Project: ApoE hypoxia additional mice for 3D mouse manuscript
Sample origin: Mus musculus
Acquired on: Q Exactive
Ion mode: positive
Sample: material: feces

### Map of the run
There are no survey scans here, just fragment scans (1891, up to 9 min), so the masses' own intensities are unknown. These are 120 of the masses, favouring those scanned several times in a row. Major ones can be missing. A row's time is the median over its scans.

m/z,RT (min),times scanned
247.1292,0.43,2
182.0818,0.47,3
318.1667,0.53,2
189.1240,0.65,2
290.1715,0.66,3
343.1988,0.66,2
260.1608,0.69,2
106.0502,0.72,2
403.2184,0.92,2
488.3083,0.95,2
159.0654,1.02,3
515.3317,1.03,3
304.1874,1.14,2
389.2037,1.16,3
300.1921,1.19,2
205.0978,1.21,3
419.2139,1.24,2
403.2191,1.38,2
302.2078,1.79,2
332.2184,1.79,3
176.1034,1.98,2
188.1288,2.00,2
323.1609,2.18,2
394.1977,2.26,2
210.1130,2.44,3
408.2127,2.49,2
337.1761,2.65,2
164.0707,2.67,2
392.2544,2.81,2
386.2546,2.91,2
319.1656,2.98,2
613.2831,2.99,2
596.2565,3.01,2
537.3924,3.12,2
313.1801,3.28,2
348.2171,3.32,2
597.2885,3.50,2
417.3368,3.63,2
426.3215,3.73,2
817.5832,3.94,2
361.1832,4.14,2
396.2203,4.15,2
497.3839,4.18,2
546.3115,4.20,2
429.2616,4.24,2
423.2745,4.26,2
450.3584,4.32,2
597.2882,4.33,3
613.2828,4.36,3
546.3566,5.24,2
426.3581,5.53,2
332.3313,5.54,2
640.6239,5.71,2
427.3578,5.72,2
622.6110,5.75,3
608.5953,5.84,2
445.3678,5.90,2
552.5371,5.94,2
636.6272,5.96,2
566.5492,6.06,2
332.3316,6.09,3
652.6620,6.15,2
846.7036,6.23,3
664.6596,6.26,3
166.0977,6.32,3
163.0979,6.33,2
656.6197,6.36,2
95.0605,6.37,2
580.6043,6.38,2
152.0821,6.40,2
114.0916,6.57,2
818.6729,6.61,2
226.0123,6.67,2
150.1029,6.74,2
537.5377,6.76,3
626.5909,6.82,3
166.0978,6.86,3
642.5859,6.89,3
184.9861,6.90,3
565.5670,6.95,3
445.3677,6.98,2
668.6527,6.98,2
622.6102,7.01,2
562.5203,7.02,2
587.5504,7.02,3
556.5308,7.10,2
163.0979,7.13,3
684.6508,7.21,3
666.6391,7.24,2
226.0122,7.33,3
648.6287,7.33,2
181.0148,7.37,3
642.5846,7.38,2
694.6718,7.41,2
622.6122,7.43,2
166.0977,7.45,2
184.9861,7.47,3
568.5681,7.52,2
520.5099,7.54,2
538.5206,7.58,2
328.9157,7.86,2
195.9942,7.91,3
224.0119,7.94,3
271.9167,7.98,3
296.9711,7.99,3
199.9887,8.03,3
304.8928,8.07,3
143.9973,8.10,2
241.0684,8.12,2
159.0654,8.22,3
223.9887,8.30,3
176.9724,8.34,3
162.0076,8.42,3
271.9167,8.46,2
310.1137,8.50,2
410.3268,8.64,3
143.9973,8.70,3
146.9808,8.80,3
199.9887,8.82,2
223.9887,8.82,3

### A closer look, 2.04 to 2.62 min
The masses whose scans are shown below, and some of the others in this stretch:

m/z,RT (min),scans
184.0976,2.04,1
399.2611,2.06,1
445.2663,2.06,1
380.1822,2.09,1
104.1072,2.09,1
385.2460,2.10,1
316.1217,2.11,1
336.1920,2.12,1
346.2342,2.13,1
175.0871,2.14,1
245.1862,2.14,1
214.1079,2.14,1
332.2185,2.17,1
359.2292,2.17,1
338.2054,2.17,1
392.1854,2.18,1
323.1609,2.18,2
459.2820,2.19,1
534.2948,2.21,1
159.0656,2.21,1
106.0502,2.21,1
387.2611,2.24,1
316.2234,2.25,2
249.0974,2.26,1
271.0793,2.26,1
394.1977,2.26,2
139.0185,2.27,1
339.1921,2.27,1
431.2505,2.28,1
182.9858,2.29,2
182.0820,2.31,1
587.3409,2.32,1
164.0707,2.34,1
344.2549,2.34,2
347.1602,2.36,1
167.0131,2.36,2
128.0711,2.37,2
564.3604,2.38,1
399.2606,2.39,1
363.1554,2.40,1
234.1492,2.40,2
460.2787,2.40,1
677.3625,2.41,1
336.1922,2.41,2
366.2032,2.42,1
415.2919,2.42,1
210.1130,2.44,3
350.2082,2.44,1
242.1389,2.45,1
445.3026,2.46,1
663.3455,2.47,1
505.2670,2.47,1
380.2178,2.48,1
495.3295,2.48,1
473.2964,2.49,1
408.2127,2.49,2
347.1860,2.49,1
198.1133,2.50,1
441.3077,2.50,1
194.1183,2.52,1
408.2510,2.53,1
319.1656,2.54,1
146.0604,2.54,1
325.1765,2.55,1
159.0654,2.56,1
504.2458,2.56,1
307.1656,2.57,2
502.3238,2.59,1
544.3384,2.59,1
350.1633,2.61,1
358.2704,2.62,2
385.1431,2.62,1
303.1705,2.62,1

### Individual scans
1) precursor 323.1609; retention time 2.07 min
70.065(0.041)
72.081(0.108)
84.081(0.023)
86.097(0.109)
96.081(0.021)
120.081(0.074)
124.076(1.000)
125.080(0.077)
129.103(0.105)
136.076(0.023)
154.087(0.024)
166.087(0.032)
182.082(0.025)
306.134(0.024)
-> Candidate ion formulas, none certain: C16H23N2O5+ 0.85. Top candidate: [M+H]+ of C16H22N2O5. If C16H23N2O5+: assigned ions: 129.103 C6H13N2O+, 124.076 C7H10NO+, 120.081 C8H10N+, 86.097 C5H12N+, 72.081 C4H10N+, 70.065 C4H8N+.

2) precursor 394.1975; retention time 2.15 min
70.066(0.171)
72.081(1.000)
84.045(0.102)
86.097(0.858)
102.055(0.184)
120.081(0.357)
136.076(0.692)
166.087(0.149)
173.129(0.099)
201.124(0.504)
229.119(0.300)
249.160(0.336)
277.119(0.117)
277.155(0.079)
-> Level 3: C19H27N3O6 | [M+H]+ | Glu-Val-Phe or isomer | CC(C)C(NC(=O)C(N)CCC(=O)O)C(=O)NC(Cc1ccccc1)C(=O)O. Class: Organic Polymers / Polypeptides.
Fragment ions: 229.119 C10H17N2O4+ | 201.124 C9H17N2O3+ | 166.087 C9H12NO2+ | 136.076 C8H10NO+ | 120.081 C8H10N+ | 102.055 C4H8NO2+ | 86.097 C5H12N+ | 84.045 C4H6NO+ | 72.081 C4H10N+ | 70.066 C4H8N+

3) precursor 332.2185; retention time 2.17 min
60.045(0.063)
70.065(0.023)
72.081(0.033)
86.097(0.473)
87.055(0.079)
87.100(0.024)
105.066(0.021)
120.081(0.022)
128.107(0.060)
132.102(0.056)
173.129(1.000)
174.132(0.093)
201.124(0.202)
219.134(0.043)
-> Likely formula C15H29N3O5 ([M+H]+, ion C15H30N3O5+). Likely class: Carboxylic acids and derivatives.
Fragment ions: 219.134 C9H19N2O4+ | 201.124 C9H17N2O3+ | 173.129 C8H17N2O2+ | 132.102 C6H14NO2+ | 128.107 C7H14NO+ | 87.055 C3H7N2O+ | 86.097 C5H12N+ | 60.045 C2H6NO+
Chance of each structure for C15H29N3O5 [M+H]+: Ser-Ile-Ile, CCC(C)C(NC(=O)C(NC(=O)C(N)CO)C(C)CC)C(=O)O, p=16% | Ser-Ile-Leu, CCC(C)C(NC(=O)C(N)CO)C(=O)NC(CC(C)C)C(=O)O, p=10% | Ser-Leu-Leu, CC(C)CC(NC(=O)C(CC(C)C)NC(=O)C(N)CO)C(=O)O, p=4% | Ser-Leu-Ile, CCC(C)C(NC(=O)C(CC(C)C)NC(=O)C(N)CO)C(=O)O, p=4% | none of these, p=66%

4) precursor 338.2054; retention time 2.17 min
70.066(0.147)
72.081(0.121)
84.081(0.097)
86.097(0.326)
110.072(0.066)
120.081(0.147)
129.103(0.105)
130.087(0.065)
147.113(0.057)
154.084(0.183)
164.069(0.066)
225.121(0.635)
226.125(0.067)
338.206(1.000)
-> Likely formula C15H29N3O4 ([M+Na]+, ion C15H29N3NaO4+).
Fragment ions: 338.206 C15H29N3NaO4+ precursor | 225.121 C9H18N2NaO3+ | 164.069 C7H11NNaO2+ | 154.084 C6H13NNaO2+ | 147.113 C6H15N2O2+ | 130.087 C6H12NO2+ | 129.103 C6H13N2O+ | 120.081 C8H10N+ | 110.072 C5H8N3+ | 86.097 C5H12N+ | 84.081 C5H10N+ | 72.081 C4H10N+ | 70.066 C4H8N+

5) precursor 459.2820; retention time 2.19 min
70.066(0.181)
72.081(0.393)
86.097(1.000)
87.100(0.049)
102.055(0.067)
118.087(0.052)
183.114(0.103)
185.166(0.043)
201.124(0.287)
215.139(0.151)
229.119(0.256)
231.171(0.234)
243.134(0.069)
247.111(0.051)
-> Likely formula C21H38N4O7 ([M+H]+, ion C21H39N4O7+). Likely class: Polypeptides.
Fragment ions: 247.111 C18H15O+ | 243.134 C11H19N2O4+ | 231.171 C11H23N2O3+ | 229.119 C10H17N2O4+ | 215.139 C10H19N2O3+ | 201.124 C9H17N2O3+ | 185.166 C10H21N2O+ | 183.114 C9H15N2O2+ | 118.087 C5H12NO2+ | 102.055 C4H8NO2+ | 86.097 C5H12N+ | 72.081 C4H10N+ | 70.066 C4H8N+
Chance of each structure for C21H38N4O7 [M+H]+: CC(C)CC(NC(=O)C(NC(=O)C(N)CCC(=O)O)C(C)C)C(=O)NC(C(=O)O)C(C)C (in silico), p=16% | none of these, p=84%

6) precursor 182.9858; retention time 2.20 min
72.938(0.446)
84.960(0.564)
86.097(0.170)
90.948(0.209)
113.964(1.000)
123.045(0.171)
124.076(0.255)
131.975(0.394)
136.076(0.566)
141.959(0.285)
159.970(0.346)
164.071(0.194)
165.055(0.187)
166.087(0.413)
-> Reads as iron adduct ion (FeC5H7N2O2+).

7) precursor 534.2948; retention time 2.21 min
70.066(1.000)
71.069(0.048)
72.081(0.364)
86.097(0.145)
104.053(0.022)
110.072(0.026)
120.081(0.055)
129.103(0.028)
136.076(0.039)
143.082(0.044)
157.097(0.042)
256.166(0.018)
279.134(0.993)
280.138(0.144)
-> Ion formula probably C26H40N5O7+.
Fragment ions: 279.134 C14H19N2O4+ | 157.097 C7H13N2O2+ | 143.082 C6H11N2O2+ | 120.081 C8H10N+ | 86.097 C5H12N+ | 72.081 C4H10N+ | 70.066 C4H8N+

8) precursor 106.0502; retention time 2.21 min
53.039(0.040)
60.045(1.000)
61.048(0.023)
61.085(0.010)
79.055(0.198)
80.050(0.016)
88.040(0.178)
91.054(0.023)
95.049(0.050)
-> [M+H]+ of C3H7NO3, probably SERINE, NC(CO)C(=O)O. Likely class: Carboxylic acids and derivatives.
Fragment ions: 88.040 C3H6NO2+ (H2O lost) | 60.045 C2H6NO+ (CH2O2 lost)
Chance of each structure for C3H7NO3 [M+H]+: SERINE, NC(CO)C(=O)O, p=84% | none of these, p=16%

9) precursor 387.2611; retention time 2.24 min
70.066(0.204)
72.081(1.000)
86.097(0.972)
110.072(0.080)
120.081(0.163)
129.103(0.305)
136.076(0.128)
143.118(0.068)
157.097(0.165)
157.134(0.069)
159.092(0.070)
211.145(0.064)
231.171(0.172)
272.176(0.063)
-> Likely formula C18H34N4O5 ([M+H]+, ion C18H35N4O5+). Likely class: Polypeptides.
Fragment ions: 272.176 C16H22N3O+ | 231.171 C11H23N2O3+ | 211.145 C11H19N2O2+ | 159.092 C10H11N2+ | 157.134 C8H17N2O+ | 157.097 C7H13N2O2+ | 143.118 C7H15N2O+ | 136.076 C8H10NO+ | 129.103 C6H13N2O+ | 120.081 C8H10N+ | 110.072 C5H8N3+ | 86.097 C5H12N+ | 72.081 C4H10N+ | 70.066 C4H8N+
Chance of each structure for C18H34N4O5 [M+H]+: CCC(C)C(NC(=O)C(NC(=O)C(NC(=O)CN)C(C)C)C(C)C)C(=O)O (in silico), p=8% | CC(C)CC(NC(=O)C(NC(=O)C(NC(=O)CN)C(C)C)C(C)C)C(=O)O (in silico), p=3% | none of these, p=89%

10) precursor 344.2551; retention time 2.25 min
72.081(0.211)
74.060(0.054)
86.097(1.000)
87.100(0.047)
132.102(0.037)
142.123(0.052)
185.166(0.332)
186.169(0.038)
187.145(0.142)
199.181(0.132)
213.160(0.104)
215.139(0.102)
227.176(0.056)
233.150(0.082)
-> Tentatively Val-Ile-Ile, CCC(C)C(NC(=O)C(NC(=O)C(N)C(C)C)C(C)CC)C(=O)O or a related isomer (C17H33N3O4, [M+H]+).
Fragment ions: 233.150 C10H21N2O4+ | 227.176 C12H23N2O2+ | 215.139 C10H19N2O3+ | 213.160 C11H21N2O2+ | 199.181 C11H23N2O+ | 187.145 C9H19N2O2+ | 185.166 C10H21N2O+ | 142.123 C8H16NO+ | 86.097 C5H12N+ | 74.060 C3H8NO+ | 72.081 C4H10N+

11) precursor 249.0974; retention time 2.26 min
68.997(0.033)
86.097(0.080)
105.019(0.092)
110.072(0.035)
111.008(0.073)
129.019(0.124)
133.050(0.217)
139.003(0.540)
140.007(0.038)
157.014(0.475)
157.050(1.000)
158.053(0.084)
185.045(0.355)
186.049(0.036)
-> Likely formula C10H16O7 ([M+H]+, ion C10H17O7+). Likely class: Carboxylic acids and derivatives.
Fragment ions: 185.045 C8H9O5+ | 157.050 C7H9O4+ (C3H8O3 lost) | 133.050 C5H9O4+ | 129.019 C5H5O4+ | 111.008 C5H3O3+ | 105.019 C3H5O4+

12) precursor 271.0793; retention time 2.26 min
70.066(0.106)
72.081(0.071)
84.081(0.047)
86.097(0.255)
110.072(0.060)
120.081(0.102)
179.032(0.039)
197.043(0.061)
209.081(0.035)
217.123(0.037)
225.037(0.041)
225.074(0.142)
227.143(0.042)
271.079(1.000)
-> Appears at about the same time as scan 11, and together they fit one molecule, C10H16O7, as [M+H]+ there and [M+Na]+ here. Without that clue: Neutral losses: CH2O2 to 225.074, C2H6O to 225.037. Low-mass fragments fit 120.081 C8H10N+, 110.072 C5H8N3+, 84.081 C5H10N+, 70.066 C4H8N+.

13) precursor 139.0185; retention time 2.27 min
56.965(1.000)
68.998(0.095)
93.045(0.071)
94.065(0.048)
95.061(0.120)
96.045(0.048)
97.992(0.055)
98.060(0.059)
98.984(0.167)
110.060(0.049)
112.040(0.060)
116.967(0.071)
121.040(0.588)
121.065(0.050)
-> Low-mass fragments fit 93.045 C5H5N2+.

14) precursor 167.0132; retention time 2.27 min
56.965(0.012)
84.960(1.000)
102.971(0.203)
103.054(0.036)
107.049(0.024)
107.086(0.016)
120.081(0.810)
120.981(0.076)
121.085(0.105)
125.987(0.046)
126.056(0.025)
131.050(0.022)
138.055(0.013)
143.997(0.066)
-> Reads as calcium adduct ion (CaC5H7N2O2+).

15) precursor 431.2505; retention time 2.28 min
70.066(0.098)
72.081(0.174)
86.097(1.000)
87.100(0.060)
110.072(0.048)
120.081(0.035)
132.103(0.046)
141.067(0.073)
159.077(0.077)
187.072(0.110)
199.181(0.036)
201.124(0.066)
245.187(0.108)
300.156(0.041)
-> Likely formula C19H34N4O7 ([M+H]+, ion C19H35N4O7+).
Fragment ions: 300.156 C13H22N3O5+ | 245.187 C12H25N2O3+ | 201.124 C9H17N2O3+ | 187.072 C7H11N2O4+ | 159.077 C6H11N2O3+ | 141.067 C6H9N2O2+ | 132.103 C6H14NO2+ | 110.072 C5H8N3+ | 86.097 C5H12N+ | 72.081 C4H10N+ | 70.066 C4H8N+

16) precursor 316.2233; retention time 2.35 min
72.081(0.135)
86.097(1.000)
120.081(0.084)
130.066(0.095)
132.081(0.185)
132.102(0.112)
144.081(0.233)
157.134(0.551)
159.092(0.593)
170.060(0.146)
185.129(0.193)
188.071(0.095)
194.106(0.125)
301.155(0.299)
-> Comes out with scan 4, and the two masses fit one molecule, C15H29N3O4, as [M+Na]+ there and [M+H]+ here. So this ion is probably C15H30N3O4+.
Fragment ions: 185.129 C9H17N2O2+ | 170.060 C11H8NO+ | 159.092 C10H11N2+ | 157.134 C8H17N2O+ | 144.081 C10H10N+ | 132.102 C6H14NO2+ | 132.081 C9H10N+ | 130.066 C9H8N+ | 120.081 C8H10N+ | 86.097 C5H12N+ | 72.081 C4H10N+

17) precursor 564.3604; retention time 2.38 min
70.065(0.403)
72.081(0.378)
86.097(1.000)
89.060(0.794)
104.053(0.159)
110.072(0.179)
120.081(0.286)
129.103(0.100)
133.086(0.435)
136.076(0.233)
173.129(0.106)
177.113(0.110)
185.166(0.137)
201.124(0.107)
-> Composition C24H54NO13+; not identified further. Likely class: Organooxygen compounds.
Fragment ions: 177.113 C8H17O4+ | 133.086 C6H13O3+ | 89.060 C4H9O2+

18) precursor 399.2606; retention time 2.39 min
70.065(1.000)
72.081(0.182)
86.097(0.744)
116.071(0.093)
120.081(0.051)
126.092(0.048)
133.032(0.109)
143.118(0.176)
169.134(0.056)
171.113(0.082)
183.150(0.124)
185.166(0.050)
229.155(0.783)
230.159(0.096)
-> Likely formula C19H34N4O5 ([M+H]+, ion C19H35N4O5+). Likely class: Polypeptides.
Fragment ions: 229.155 C11H21N2O3+ | 185.166 C10H21N2O+ | 183.150 C10H19N2O+ | 171.113 C8H15N2O2+ | 169.134 C9H17N2O+ | 143.118 C7H15N2O+ | 126.092 C7H12NO+ | 120.081 C8H10N+ | 116.071 C5H10NO2+ | 86.097 C5H12N+ | 72.081 C4H10N+ | 70.065 C4H8N+
Chance of each structure for C19H34N4O5 [M+H]+: CCC(C)C(NC(=O)CN)C(=O)NC(C(=O)N1CCCC1C(=O)O)C(C)CC (in silico), p=7% | CCC(C)C(NC(=O)CN)C(=O)NC(CC(C)C)C(=O)N1CCCC1C(=O)O (in silico), p=6% | none of these, p=87%

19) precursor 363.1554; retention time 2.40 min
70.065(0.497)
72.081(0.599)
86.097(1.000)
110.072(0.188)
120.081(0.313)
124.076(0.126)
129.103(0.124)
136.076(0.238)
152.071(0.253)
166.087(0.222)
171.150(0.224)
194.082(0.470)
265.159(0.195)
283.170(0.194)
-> Ion formula probably C18H23N2O6+.
Fragment ions: 194.082 C10H12NO3+ | 166.087 C9H12NO2+ | 152.071 C8H10NO2+ | 136.076 C8H10NO+ | 129.103 C6H13N2O+ | 124.076 C7H10NO+ | 120.081 C8H10N+ | 86.097 C5H12N+ | 72.081 C4H10N+ | 70.065 C4H8N+

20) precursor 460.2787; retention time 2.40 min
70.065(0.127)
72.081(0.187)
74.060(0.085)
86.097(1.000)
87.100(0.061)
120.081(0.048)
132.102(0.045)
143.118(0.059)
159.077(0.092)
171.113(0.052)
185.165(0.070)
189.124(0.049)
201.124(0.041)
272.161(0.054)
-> Ion formula probably C20H38N5O7+.
Fragment ions: 272.161 C12H22N3O4+ | 201.124 C9H17N2O3+ | 189.124 C8H17N2O3+ | 185.165 C10H21N2O+ | 171.113 C8H15N2O2+ | 159.077 C6H11N2O3+ | 143.118 C7H15N2O+ | 132.102 C6H14NO2+ | 120.081 C8H10N+ | 86.097 C5H12N+ | 74.060 C3H8NO+ | 72.081 C4H10N+ | 70.065 C4H8N+

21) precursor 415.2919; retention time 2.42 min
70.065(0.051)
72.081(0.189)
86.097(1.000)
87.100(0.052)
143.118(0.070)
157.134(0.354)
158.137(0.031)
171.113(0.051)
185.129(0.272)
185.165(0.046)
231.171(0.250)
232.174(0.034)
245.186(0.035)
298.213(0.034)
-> Likely formula C20H38N4O5 ([M+H]+, ion C20H39N4O5+). Likely class: Polypeptides.
Fragment ions: 231.171 C11H23N2O3+ | 185.165 C10H21N2O+ | 185.129 C9H17N2O2+ | 171.113 C8H15N2O2+ | 157.134 C8H17N2O+ | 143.118 C7H15N2O+ | 86.097 C5H12N+ | 72.081 C4H10N+ | 70.065 C4H8N+
Chance of each structure for C20H38N4O5 [M+H]+: CCC(C)C(NC(=O)C(NC(=O)C(NC(=O)C(C)N)C(C)CC)C(C)C)C(=O)O (in silico), p=7% | CCC(C)C(NC(=O)C(C)N)C(=O)NC(C(=O)NC(CC(C)C)C(=O)O)C(C)C (in silico), p=3% | none of these, p=90%

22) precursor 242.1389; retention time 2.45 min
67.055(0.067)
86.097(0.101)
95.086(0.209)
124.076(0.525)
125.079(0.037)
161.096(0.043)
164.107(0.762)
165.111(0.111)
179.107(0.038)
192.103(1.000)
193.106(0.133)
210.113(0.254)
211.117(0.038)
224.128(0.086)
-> Likely formula C12H19NO4 ([M+H]+, ion C12H20NO4+).
Fragment ions: 224.128 C12H18NO3+ (H2O lost) | 210.113 C11H16NO3+ (CH4O lost) | 192.103 C11H14NO2+ | 164.107 C10H14NO+ (C2H6O3 lost) | 161.096 C11H13O+ | 124.076 C7H10NO+ | 95.086 C7H11+ | 86.097 C5H12N+ | 67.055 C5H7+

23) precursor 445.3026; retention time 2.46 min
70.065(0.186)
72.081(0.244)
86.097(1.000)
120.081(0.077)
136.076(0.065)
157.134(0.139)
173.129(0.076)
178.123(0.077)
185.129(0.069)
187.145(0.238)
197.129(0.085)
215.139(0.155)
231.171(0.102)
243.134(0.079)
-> Likely formula C21H40N4O6 ([M+H]+, ion C21H41N4O6+).
Fragment ions: 243.134 C11H19N2O4+ | 231.171 C11H23N2O3+ | 215.139 C10H19N2O3+ | 197.129 C10H17N2O2+ | 187.145 C9H19N2O2+ | 185.129 C9H17N2O2+ | 178.123 C11H16NO+ | 173.129 C8H17N2O2+ | 157.134 C8H17N2O+ | 136.076 C8H10NO+ | 120.081 C8H10N+ | 86.097 C5H12N+ | 72.081 C4H10N+ | 70.065 C4H8N+

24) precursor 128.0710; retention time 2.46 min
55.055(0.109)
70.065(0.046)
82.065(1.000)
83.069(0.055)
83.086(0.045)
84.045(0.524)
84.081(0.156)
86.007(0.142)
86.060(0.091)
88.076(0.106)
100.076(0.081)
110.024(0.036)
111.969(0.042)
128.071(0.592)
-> Composition C6H10NO2+; not identified further. Likely class: Carboxylic acids and derivatives.
Fragment ions: 128.071 C6H10NO2+ precursor | 100.076 C5H10NO+ (CO lost) | 86.060 C4H8NO+ (C2H2O lost) | 84.081 C5H10N+ (CO2 lost) | 84.045 C4H6NO+ (C2H4O lost) | 82.065 C5H8N+ (CH2O2 lost) | 70.065 C4H8N+ (C2H2O2 lost) | 55.055 C4H7+ (C2H3NO2 lost)
Chance of each structure for C6H11NO3 [M+H-H2O]+: Allysine, NC(CCCC=O)C(=O)O, p=7% | 5-oxo-norleucine, CC(=O)CCC(N)C(=O)O, p=4% | 4-amino-5-oxohexanoic acid, CC(=O)C(N)CCC(=O)O, p=4% | none of these, p=85%

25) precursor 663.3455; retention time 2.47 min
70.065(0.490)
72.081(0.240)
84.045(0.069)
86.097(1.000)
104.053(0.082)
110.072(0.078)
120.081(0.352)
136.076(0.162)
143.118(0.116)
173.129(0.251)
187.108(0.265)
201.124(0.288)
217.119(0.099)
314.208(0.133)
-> Low-mass fragments fit 173.129 C8H17N2O2+, 143.118 C7H15N2O+, 136.076 C8H10NO+, 120.081 C8H10N+, 110.072 C5H8N3+, 86.097 C5H12N+, 84.045 C4H6NO+, 72.081 C4H10N+, 70.065 C4H8N+. Candidate ion formulas, none certain: C29H51N4O13+ 0.12.

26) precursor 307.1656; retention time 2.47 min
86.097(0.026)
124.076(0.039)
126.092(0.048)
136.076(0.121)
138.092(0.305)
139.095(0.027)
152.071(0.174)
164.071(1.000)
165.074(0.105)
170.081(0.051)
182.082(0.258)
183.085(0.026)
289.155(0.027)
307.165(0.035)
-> Composition C16H23N2O4+; not identified further.
Fragment ions: 307.165 C16H23N2O4+ precursor | 182.082 C9H12NO3+ | 170.081 C8H12NO3+ | 164.071 C9H10NO2+ | 152.071 C8H10NO2+ | 138.092 C8H12NO+ | 136.076 C8H10NO+ | 126.092 C7H12NO+

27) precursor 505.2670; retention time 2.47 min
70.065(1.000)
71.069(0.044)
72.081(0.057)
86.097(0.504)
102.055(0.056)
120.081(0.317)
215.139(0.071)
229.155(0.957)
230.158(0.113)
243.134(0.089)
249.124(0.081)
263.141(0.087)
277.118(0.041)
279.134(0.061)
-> Likely formula C25H36N4O7 ([M+H]+, ion C25H37N4O7+).
Fragment ions: 279.134 C14H19N2O4+ | 277.118 C14H17N2O4+ | 263.141 C14H19N2O3+ | 249.124 C13H17N2O3+ | 243.134 C11H19N2O4+ | 229.155 C11H21N2O3+ | 215.139 C10H19N2O3+ | 120.081 C8H10N+ | 102.055 C4H8NO2+ | 86.097 C5H12N+ | 72.081 C4H10N+ | 70.065 C4H8N+

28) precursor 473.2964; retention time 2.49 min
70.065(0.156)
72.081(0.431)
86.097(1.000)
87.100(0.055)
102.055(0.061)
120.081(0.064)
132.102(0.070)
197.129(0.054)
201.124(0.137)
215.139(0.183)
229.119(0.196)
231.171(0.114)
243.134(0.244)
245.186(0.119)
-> Likely formula C22H40N4O7 ([M+H]+, ion C22H41N4O7+).
Fragment ions: 245.186 C12H25N2O3+ | 243.134 C11H19N2O4+ | 231.171 C11H23N2O3+ | 229.119 C10H17N2O4+ | 215.139 C10H19N2O3+ | 201.124 C9H17N2O3+ | 197.129 C10H17N2O2+ | 132.102 C6H14NO2+ | 120.081 C8H10N+ | 102.055 C4H8NO2+ | 86.097 C5H12N+ | 72.081 C4H10N+ | 70.065 C4H8N+

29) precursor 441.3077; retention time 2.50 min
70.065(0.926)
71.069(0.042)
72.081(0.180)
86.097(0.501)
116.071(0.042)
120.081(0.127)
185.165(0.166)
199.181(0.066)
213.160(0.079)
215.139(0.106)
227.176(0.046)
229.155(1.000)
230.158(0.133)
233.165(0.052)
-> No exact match. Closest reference: diprotin A, CCC(C)C(N)C(=O)N1CCCC1C(=O)NC(C(=O)O)C(C)CC ([M+H]+ 342.2387), shifted by +99.0684 (+C5H9NO). Ion C22H41N4O5+, neutral C22H40N4O5. Likely change: a valine-size residue added. The link is tentative.
Fragment ions: 229.155 C11H21N2O3+ | 215.139 C10H19N2O3+ | 185.165 C10H21N2O+ | 116.071 C5H10NO2+ | 86.097 C5H12N+ | 72.081 C4H10N+ | 70.065 C4H8N+

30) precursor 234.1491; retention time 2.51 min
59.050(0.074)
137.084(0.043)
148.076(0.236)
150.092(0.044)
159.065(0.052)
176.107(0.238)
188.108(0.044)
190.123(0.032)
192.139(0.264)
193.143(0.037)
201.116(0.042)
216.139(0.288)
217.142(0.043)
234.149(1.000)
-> Composition C14H20NO2+; not identified further.
Fragment ions: 234.149 C14H20NO2+ precursor | 216.139 C14H18NO+ (H2O lost) | 201.116 C13H15NO+• | 192.139 C12H18NO+ (C2H2O lost) | 190.123 C12H16NO+ (C2H4O lost) | 188.108 C12H14NO+ (C2H6O lost) | 176.107 C11H14NO+ (C3H6O lost) | 150.092 C9H12NO+ (C5H8O lost) | 148.076 C9H10NO+ (C5H10O lost) | 137.084 C8H11NO+• | 59.050 C3H7O+

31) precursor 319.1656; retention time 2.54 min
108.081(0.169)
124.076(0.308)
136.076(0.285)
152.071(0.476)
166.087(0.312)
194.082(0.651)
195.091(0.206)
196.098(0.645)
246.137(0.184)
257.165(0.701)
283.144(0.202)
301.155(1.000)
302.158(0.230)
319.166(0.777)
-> Likely formula C17H22N2O4 ([M+H]+, ion C17H23N2O4+).
Fragment ions: 319.166 C17H23N2O4+ precursor | 301.155 C17H21N2O3+ (H2O lost) | 283.144 C17H19N2O2+ (2 H2O lost) | 257.165 C16H21N2O+ (CH2O3 lost) | 246.137 C14H18N2O2+• | 196.098 C10H14NO3+ | 194.082 C10H12NO3+ | 166.087 C9H12NO2+ | 152.071 C8H10NO2+ | 136.076 C8H10NO+ | 124.076 C7H10NO+ | 108.081 C7H10N+

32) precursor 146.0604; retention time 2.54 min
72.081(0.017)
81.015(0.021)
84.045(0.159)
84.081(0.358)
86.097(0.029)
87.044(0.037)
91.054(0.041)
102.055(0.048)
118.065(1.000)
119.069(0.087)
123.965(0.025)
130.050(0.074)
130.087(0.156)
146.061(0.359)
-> Composition C9H8NO+; not identified further.
Fragment ions: 146.061 C9H8NO+ precursor | 118.065 C8H8N+ (CO lost) | 91.054 C7H7+ (C2HNO lost)

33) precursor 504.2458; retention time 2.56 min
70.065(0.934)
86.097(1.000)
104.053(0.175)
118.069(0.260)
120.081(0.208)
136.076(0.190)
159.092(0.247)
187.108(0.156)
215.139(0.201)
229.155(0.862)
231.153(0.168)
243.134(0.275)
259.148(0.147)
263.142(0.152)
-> Ion formula probably C24H34N5O7+.
Fragment ions: 263.142 C17H17N3+• | 259.148 C20H19+ | 243.134 C11H19N2O4+ | 229.155 C11H21N2O3+ | 215.139 C10H19N2O3+ | 187.108 C8H15N2O3+ | 159.092 C10H11N2+ | 136.076 C8H10NO+ | 120.081 C8H10N+ | 86.097 C5H12N+ | 70.065 C4H8N+

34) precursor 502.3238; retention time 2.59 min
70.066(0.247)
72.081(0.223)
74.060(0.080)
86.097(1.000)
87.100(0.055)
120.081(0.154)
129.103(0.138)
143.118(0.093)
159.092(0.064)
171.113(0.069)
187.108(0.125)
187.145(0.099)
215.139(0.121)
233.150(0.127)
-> Likely formula C23H43N5O7 ([M+H]+, ion C23H44N5O7+).
Fragment ions: 233.150 C10H21N2O4+ | 215.139 C10H19N2O3+ | 187.145 C9H19N2O2+ | 187.108 C8H15N2O3+ | 171.113 C8H15N2O2+ | 159.092 C10H11N2+ | 143.118 C7H15N2O+ | 129.103 C6H13N2O+ | 120.081 C8H10N+ | 86.097 C5H12N+ | 74.060 C3H8NO+ | 72.081 C4H10N+ | 70.066 C4H8N+

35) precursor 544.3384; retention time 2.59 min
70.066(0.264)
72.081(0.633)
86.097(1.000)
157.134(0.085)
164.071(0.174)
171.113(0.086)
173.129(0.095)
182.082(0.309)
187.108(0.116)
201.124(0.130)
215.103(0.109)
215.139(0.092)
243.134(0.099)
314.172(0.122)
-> Low-mass fragments fit 173.129 C8H17N2O2+, 171.113 C8H15N2O2+, 157.134 C8H17N2O+, 86.097 C5H12N+, 72.081 C4H10N+, 70.066 C4H8N+. Candidate ion formulas, none certain: C30H46N3O6+ 0.47.

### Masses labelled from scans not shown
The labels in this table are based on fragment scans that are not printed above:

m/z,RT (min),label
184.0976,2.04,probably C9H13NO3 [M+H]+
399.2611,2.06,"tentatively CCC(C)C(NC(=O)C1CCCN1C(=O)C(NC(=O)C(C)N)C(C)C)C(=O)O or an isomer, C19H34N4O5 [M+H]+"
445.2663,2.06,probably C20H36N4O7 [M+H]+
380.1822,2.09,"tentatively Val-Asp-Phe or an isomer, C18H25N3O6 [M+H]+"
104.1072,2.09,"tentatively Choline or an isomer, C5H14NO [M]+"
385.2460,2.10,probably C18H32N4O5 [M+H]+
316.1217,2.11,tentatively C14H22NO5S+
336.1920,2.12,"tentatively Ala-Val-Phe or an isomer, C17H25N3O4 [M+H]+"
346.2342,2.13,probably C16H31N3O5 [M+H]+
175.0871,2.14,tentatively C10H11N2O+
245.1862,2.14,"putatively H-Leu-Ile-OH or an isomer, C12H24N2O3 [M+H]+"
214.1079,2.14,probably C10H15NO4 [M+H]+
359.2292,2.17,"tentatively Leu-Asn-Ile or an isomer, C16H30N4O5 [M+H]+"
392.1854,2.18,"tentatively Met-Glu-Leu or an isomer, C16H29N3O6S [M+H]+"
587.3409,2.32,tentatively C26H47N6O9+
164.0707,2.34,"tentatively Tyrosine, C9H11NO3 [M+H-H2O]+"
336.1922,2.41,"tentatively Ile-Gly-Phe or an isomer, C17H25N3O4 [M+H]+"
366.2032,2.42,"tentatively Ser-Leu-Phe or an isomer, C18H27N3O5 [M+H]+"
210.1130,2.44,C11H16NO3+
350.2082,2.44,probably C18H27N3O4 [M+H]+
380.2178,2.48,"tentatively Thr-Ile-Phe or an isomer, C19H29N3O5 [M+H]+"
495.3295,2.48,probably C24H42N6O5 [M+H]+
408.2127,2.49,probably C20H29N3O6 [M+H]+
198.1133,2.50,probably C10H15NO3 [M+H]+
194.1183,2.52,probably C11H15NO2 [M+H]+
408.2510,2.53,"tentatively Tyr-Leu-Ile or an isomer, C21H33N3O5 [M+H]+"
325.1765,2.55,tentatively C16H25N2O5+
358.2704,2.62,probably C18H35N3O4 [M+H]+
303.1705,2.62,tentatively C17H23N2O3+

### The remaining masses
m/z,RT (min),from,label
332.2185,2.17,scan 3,probably C15H29N3O5 [M+H]+
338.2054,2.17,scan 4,probably C15H29N3O4 [M+Na]+
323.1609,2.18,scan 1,unknown
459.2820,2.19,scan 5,probably C21H38N4O7 [M+H]+
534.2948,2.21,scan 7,tentatively C26H40N5O7+
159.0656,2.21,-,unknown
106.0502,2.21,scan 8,"likely SERINE, C3H7NO3 [M+H]+"
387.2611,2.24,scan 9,probably C18H34N4O5 [M+H]+
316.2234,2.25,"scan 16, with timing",probably [M+H]+ of the molecule that gives 338.2054 (C15H29N3O4)
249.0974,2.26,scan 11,probably C10H16O7 [M+H]+
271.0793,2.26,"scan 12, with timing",probably [M+Na]+ of the molecule that gives 249.0974 (C10H16O7)
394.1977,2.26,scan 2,"tentatively Glu-Val-Phe or an isomer, C19H27N3O6 [M+H]+"
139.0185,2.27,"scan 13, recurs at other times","unknown (perhaps background, or a peak's tail)"
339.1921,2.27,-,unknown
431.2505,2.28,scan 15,probably C19H34N4O7 [M+H]+
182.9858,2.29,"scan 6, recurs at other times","probably an iron adduct ion (perhaps background, or a peak's tail)"
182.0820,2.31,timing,probably [M+H]+ of the molecule that gives 164.0707 (tentatively Tyrosine)
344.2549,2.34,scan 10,"tentatively Val-Ile-Ile or an isomer, C17H33N3O4 [M+H]+"
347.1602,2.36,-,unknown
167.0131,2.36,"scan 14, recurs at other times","probably a calcium adduct ion (perhaps background, or a peak's tail)"
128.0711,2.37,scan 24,C6H10NO2+
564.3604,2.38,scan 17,C24H54NO13+
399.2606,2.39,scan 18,probably C19H34N4O5 [M+H]+
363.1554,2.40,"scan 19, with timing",probably [2M+H]+ of the molecule that gives 164.0707 (tentatively Tyrosine)
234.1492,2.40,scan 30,C14H20NO2+
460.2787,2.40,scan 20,tentatively C20H38N5O7+
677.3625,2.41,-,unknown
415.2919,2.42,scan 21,probably C20H38N4O5 [M+H]+
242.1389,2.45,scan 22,probably C12H19NO4 [M+H]+
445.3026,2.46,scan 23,probably C21H40N4O6 [M+H]+
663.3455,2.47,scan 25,unknown
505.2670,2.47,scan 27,probably C25H36N4O7 [M+H]+
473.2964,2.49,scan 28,probably C22H40N4O7 [M+H]+
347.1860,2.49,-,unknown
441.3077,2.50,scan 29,probably C22H40N4O5 [M+H]+
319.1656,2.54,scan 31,probably C17H22N2O4 [M+H]+
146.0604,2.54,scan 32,C9H8NO+
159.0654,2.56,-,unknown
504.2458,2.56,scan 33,tentatively C24H34N5O7+
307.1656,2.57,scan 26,C16H23N2O4+
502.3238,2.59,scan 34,probably C23H43N5O7 [M+H]+
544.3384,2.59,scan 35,unknown
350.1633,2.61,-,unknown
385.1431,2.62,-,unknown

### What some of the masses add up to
- At 2.17 min, 2 masses probably come from one molecule, C15H29N3O4: 338.2054 [M+Na]+ and 316.2234 [M+H]+.
- At 2.26 min, 2 masses probably come from one molecule, C10H16O7: 249.0974 [M+H]+ and 271.0793 [M+Na]+.
- At 2.34 min, 3 masses probably come from one molecule, tentatively Tyrosine (C9H11NO3): 164.0707 [M+H-H2O]+, 182.0820 [M+H]+ and 363.1554 [2M+H]+.